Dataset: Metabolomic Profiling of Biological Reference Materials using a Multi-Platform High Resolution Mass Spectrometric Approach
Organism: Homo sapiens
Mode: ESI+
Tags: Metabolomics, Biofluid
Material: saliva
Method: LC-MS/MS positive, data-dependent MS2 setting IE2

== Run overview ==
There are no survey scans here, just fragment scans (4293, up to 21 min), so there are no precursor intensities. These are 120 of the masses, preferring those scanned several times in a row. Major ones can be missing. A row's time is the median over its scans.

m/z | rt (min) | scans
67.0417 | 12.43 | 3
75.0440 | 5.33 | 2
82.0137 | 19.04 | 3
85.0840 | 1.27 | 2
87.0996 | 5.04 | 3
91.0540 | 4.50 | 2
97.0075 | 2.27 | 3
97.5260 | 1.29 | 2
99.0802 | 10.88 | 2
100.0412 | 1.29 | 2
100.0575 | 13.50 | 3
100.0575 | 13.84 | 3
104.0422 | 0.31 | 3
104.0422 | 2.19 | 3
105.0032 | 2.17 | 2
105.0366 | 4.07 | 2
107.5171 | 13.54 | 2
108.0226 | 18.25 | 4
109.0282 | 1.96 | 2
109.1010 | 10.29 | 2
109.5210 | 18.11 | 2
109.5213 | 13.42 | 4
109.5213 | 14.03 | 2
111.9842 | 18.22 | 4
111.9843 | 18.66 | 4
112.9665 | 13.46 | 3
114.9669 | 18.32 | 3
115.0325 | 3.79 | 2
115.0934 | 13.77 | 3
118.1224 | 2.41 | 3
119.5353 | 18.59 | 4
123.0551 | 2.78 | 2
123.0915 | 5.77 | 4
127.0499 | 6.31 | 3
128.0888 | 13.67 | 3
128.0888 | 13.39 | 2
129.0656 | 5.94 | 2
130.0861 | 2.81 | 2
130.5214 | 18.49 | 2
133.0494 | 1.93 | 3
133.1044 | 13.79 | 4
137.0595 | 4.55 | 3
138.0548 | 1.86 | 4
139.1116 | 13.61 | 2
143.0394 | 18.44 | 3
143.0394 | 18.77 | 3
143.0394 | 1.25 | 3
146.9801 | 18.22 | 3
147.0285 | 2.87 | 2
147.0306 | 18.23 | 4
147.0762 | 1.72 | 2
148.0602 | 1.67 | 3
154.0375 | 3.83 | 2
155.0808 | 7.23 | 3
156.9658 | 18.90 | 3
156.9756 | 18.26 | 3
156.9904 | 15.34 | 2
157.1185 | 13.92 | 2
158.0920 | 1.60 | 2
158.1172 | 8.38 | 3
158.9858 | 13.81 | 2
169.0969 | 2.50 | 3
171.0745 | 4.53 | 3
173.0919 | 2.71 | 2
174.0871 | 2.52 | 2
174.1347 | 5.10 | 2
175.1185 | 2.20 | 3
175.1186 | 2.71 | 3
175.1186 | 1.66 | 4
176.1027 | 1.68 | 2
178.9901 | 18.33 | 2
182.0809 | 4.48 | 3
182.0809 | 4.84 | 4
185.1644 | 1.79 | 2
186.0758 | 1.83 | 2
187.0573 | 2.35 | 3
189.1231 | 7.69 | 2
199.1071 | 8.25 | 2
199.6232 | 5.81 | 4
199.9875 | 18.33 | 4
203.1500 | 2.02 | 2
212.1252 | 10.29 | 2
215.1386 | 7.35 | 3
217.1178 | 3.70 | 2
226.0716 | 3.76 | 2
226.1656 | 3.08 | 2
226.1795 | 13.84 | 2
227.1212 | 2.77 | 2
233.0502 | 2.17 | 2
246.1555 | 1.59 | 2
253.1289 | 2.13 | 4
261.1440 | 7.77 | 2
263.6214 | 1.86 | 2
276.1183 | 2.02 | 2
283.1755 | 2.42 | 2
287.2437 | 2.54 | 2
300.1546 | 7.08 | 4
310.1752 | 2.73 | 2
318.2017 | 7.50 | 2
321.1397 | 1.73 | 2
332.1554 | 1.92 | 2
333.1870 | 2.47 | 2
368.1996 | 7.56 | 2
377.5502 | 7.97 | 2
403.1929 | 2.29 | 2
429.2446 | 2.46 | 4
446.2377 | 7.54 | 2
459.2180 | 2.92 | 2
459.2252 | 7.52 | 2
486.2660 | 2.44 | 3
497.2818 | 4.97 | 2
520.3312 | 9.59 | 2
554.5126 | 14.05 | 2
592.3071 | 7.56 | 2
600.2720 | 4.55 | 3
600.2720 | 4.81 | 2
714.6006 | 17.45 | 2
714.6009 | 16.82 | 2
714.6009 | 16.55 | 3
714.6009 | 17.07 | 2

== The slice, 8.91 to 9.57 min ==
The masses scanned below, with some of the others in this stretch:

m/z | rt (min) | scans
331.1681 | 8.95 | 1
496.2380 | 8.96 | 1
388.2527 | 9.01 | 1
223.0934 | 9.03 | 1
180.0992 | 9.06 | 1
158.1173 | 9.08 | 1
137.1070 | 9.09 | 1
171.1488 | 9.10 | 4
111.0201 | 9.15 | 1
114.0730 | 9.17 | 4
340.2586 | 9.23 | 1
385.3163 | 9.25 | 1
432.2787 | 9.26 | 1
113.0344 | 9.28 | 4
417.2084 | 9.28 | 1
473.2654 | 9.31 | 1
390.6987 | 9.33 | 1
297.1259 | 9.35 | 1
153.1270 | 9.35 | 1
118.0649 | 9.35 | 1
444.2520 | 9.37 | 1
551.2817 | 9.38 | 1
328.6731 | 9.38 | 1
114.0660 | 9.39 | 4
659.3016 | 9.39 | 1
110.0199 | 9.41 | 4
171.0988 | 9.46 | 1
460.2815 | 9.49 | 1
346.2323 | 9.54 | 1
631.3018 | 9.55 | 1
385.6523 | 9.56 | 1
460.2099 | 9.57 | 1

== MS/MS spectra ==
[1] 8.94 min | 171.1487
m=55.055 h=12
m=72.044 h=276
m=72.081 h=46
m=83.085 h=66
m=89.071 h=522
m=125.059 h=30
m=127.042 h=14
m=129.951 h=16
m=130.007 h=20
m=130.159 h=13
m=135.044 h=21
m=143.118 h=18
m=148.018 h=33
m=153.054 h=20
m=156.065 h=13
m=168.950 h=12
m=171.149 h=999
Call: C9H19N2O+; most likely C9H18N2O as [M+H]+. No structure assigned. (p = 0.88).
Ranked candidates for C9H18N2O [M+H]+:
3-Cyclohexyl-1,1-dimethylurea, CN(C)C(=O)NC1CCCCC1 27%
not listed 73%
Annotated peaks:
72.044: C3H6NO+ (loss of C6H13N)
72.081: C4H10N+ (loss of C5H9NO)
83.085: C6H11+ (loss of C3H8N2O)
89.071: C3H9N2O+ (loss of C6H10)
171.149: C9H19N2O+ (precursor)

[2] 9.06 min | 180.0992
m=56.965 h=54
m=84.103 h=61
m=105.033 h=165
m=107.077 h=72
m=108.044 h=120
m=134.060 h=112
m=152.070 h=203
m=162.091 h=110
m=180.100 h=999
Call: Composition C8H15NNaO2+; not identified further. This ion alone may not settle the call.

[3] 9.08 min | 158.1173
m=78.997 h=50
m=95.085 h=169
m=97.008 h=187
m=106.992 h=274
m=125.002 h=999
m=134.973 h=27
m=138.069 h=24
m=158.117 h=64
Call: Composition C8H16NO2+; not identified further. A better scan would help confirm this. Much of the strong signal is not assigned to this ion.

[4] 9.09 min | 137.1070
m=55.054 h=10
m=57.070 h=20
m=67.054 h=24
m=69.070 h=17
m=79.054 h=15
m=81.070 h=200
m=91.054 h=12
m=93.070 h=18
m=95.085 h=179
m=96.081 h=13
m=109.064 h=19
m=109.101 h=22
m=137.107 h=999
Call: Composition C8H13N2+; not identified further. (p = 0.99).
Annotated peaks:
55.054: C4H7+ (loss of C4H6N2)
57.070: C4H9+ (loss of C4H4N2)
67.054: C5H7+ (loss of C3H6N2)
69.070: C5H9+ (loss of C3H4N2)
79.054: C6H7+ (loss of C2H6N2)
81.070: C6H9+ (loss of C2H4N2)
91.054: C7H7+ (loss of CH6N2)
93.070: C7H9+ (loss of CH4N2)
95.085: C7H11+ (loss of CH2N2)
96.081: C6H10N+ (loss of C2H3N)
137.107: C8H13N2+ (precursor)

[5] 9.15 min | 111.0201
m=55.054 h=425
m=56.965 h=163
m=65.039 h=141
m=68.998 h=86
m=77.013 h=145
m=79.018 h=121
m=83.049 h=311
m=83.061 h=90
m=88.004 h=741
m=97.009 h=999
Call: Best ion formula, uncertain: C4H8KO+. This ion alone may not settle the call.

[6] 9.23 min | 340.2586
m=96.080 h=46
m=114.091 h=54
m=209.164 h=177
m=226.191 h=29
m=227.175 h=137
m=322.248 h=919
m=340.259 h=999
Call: Composition C18H34N3O3+; not identified further. (p = 1.00). Likely class: Lactams.
Annotated peaks:
96.080: C6H10N+
114.091: C6H12NO+
209.164: C12H21N2O+
227.175: C12H23N2O2+
322.248: C18H32N3O2+ (loss of H2O)
340.259: C18H34N3O3+ (precursor)

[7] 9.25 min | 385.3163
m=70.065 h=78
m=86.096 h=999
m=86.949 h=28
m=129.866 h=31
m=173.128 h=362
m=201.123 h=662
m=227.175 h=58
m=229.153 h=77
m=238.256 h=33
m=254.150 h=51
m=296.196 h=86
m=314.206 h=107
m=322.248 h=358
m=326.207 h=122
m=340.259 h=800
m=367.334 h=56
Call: Neutral losses: C2H7N to 340.259. Formula candidates: C20H41N4O3+ 0.52. If right, neutral C20H40N4O3, [M+H]+. If C20H41N4O3+: assigned product ions: 340.259 C18H34N3O3+, 322.248 C18H32N3O2+, 229.153 C11H21N2O3+, 227.175 C12H23N2O2+, 201.123 C9H17N2O3+, 173.128 C8H17N2O2+, 86.096 C5H12N+, 70.065 C4H8N+. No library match.

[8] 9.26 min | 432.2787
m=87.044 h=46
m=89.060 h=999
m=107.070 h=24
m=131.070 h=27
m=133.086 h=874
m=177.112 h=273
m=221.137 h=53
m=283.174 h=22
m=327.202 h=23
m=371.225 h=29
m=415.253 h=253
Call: Likely Nonaethylene glycol, OCCOCCOCCOCCOCCOCCOCCOCCOCCO (C18H38O10, [M+NH4]+). (p = 0.88). Likely class: Organooxygen compounds.
Ranked candidates for C18H38O10 [M+NH4]+:
Nonaethylene glycol, OCCOCCOCCOCCOCCOCCOCCOCCOCCO 88%
not listed 12%
Annotated peaks:
87.044: C4H7O2+
89.060: C4H9O2+ from *CCOCCO
133.086: C6H13O3+ from *CCOCCOCCO
177.112: C8H17O4+ from *CCOCCOCCOCCO
221.137: C10H21O5+ from *CCOCCOCCOCCOCCO
415.253: C18H39O10+ (loss of NH3)

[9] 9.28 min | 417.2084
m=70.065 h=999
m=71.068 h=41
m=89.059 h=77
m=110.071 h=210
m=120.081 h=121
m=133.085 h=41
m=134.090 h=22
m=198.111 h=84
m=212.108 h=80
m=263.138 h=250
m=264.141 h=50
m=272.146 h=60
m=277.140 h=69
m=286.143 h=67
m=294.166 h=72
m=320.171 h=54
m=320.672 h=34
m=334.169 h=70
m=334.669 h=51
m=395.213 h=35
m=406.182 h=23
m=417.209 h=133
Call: Low-mass fragments fit 120.081 C8H10N+, 110.071 C5H8N3+, 89.059 C4H9O2+, 70.065 C4H8N+. Formula: undetermined. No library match.

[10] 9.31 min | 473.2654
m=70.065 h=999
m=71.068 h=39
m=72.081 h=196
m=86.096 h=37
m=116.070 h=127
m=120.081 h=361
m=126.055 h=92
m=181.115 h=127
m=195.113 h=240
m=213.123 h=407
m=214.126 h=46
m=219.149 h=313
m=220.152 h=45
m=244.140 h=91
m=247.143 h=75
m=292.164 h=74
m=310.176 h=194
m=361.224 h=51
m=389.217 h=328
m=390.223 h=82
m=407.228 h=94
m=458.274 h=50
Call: Low-mass fragments fit 126.055 C6H8NO2+, 120.081 C8H10N+, 116.070 C5H10NO2+, 72.081 C4H10N+, 70.065 C4H8N+. Formula: undetermined. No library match.

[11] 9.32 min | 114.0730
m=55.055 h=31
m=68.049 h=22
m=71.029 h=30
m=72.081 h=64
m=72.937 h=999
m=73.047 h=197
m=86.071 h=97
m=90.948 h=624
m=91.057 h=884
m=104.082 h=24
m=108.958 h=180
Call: Formula: undetermined. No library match.

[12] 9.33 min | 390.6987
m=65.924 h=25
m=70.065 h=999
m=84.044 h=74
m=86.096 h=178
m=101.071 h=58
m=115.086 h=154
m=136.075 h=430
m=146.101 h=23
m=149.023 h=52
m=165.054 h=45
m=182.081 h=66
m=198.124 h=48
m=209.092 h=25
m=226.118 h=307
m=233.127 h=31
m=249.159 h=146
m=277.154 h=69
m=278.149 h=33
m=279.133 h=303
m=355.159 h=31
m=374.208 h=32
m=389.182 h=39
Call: Low-mass fragments fit 136.075 C8H10NO+, 115.086 C5H11N2O+, 101.071 C4H9N2O+, 86.096 C5H12N+, 84.044 C4H6NO+, 70.065 C4H8N+. Formula: undetermined. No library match.

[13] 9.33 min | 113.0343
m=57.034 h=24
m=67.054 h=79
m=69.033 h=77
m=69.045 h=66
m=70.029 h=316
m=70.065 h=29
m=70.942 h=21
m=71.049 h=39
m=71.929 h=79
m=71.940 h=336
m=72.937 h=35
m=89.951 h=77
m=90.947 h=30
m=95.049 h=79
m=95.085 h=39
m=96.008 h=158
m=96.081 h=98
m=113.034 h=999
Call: [M+H]+ of C4H4N2O2; best candidate, uncertain: Uracil, O=c1cc[nH]c(=O)[nH]1.

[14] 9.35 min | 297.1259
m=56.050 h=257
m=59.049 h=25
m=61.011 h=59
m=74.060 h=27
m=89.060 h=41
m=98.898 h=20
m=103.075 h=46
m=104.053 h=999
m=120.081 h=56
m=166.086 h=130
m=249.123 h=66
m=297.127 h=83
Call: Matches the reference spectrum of H-Met-Phe-OH. Formula C14H20N2O3S, ion [M+H]+, structure CSCCC(N)C(=O)NC(Cc1ccccc1)C(=O)O. Compound class: Organic acids and derivatives > Carboxylic acids and derivatives.
Annotated peaks:
56.050: C3H6N+
59.049: C3H7O+
61.011: C2H5S+
74.060: C3H8NO+
104.053: C4H10NS+ from *C(N)CCSC
120.081: C8H10N+ phenylalanine immonium
166.086: C9H12NO2+ from *NC(Cc1ccccc1)C(=O)O
249.123: C13H17N2O3+ (loss of CH4S)
297.127: C14H21N2O3S+ (precursor)

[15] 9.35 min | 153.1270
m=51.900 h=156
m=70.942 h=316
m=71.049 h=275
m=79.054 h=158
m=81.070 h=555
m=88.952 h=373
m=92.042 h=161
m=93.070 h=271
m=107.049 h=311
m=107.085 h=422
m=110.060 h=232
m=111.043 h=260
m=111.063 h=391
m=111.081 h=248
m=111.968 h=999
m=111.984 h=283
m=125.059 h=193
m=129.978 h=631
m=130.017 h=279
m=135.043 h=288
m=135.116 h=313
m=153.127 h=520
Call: Composition C10H17O+; not identified further.

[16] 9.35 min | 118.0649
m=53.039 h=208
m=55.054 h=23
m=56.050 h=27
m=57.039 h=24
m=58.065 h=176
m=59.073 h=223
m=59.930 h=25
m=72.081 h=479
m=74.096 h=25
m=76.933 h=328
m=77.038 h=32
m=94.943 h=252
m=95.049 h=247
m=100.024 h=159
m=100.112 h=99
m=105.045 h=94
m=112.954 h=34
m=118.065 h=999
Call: Composition C8H8N+; not identified further.

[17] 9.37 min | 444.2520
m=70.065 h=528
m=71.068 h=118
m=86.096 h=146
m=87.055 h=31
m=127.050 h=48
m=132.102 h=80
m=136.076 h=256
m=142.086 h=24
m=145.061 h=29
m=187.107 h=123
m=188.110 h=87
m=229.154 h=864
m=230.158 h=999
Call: Best ion formula, uncertain: C20H35N4O7+. What was isolated is the M+1 isotope of that ion. (p = 0.60)

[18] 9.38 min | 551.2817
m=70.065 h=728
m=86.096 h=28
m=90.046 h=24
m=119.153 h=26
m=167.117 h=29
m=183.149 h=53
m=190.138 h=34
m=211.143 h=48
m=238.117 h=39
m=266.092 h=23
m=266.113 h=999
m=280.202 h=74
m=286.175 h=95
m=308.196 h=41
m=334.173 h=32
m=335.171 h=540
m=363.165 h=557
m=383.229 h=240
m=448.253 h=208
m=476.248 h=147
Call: C25H39N6O8+; most likely C25H38N6O8 as [M+H]+. No structure assigned. (p = 0.98). Likely class: Polypeptides.
Annotated peaks:
70.065: C4H8N+
183.149: C10H19N2O+
211.143: C11H19N2O2+
266.113: C12H16N3O4+
280.202: C15H26N3O2+
286.175: C13H24N3O4+
308.196: C16H26N3O3+
363.165: C17H23N4O5+
383.229: C18H31N4O5+
448.253: C19H36N4O8+•
476.248: C23H34N5O6+ (loss of C2H5NO2)

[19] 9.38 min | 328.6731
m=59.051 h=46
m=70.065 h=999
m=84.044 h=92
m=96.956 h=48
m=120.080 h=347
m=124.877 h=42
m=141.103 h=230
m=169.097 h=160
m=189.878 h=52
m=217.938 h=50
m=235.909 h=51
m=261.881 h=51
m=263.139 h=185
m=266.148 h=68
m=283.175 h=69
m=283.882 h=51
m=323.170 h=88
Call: Low-mass fragments fit 120.080 C8H10N+, 84.044 C4H6NO+, 70.065 C4H8N+. Formula: undetermined. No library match.

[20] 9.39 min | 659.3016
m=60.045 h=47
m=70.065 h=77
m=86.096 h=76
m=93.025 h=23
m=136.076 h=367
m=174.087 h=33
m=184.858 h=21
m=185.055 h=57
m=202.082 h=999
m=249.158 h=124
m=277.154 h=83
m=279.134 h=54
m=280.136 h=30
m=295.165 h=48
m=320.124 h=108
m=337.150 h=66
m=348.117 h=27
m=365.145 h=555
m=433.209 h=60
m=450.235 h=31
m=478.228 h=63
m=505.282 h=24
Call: C31H43N6O10+; most likely C31H42N6O10 as [M+H]+. No structure assigned. (p = 0.91).
Ranked candidates for C31H42N6O10 [M+H]+:
CC(C)CC(NC(=O)C(Cc1ccc(O)cc1)NC(=O)C(CC(N)=O)NC(=O)C(N)CO)C(=O)NC(Cc1ccc(O)cc1)C(=O)O (in silico) 11%
not listed 89%
Annotated peaks:
60.045: C2H6NO+
70.065: C4H8N+
86.096: C5H12N+
136.076: C8H10NO+
185.055: C7H9N2O4+
202.082: C7H12N3O4+
249.158: C12H19N5O+•
277.154: C15H21N2O3+
279.134: C14H19N2O4+
295.165: C15H23N2O4+
320.124: C15H18N3O5+
433.209: C21H29N4O6+
478.228: C22H32N5O7+

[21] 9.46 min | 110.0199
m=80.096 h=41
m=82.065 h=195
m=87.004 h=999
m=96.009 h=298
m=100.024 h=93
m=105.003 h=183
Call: Likely inorganic or metal-containing ion. A better scan would help confirm this. (p = 0.90)

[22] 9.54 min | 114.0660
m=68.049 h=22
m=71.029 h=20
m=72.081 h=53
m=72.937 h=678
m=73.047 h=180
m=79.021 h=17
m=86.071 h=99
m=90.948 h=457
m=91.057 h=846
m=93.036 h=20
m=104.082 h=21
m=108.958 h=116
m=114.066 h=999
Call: Best ion formula, uncertain: C4H8N3O+. This spectrum alone may not be enough to confirm it. Much of the strong signal is not assigned to this ion.

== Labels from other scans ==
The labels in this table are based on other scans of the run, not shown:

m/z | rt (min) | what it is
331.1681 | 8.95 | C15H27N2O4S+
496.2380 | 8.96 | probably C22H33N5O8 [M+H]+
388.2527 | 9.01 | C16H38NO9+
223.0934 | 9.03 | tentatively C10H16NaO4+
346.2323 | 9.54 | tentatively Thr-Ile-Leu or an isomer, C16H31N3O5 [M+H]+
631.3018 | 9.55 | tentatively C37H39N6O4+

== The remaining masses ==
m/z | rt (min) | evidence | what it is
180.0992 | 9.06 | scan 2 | probably C8H15NNaO2+
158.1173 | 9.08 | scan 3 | probably C8H16NO2+ (the spectrum may be mixed)
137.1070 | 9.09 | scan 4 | C8H13N2+
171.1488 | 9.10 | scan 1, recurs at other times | probably C9H18N2O [M+H]+ (perhaps background, or a peak's tail)
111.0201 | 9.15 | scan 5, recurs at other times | tentatively C4H8KO+ (perhaps background, or a peak's tail)
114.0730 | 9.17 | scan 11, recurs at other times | unassigned (perhaps background, or a peak's tail)
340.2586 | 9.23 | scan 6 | C18H34N3O3+
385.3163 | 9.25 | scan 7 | unassigned
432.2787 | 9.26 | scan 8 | likely Nonaethylene glycol, C18H38O10 [M+NH4]+, usually a lab contaminant
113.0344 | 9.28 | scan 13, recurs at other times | tentatively Uracil, C4H4N2O2 [M+H]+ (perhaps background, or a peak's tail)
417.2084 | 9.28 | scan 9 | unassigned
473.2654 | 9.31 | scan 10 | unassigned
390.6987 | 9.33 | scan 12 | unassigned
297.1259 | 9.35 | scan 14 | putatively H-Met-Phe-OH, C14H20N2O3S [M+H]+
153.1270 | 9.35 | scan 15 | probably C10H17O+
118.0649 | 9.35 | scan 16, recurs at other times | probably C8H8N+ (perhaps background, or a peak's tail)
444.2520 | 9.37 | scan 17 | perhaps an isotope peak of C20H35N4O7+
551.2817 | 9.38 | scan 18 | probably C25H38N6O8 [M+H]+
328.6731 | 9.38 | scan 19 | unassigned
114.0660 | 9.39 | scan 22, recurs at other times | tentatively C4H8N3O+ (the spectrum may be mixed) (perhaps background, or a peak's tail)
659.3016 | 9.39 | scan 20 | probably C31H42N6O10 [M+H]+
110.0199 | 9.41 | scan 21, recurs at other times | probably an inorganic or metal-containing ion (perhaps background, or a peak's tail)
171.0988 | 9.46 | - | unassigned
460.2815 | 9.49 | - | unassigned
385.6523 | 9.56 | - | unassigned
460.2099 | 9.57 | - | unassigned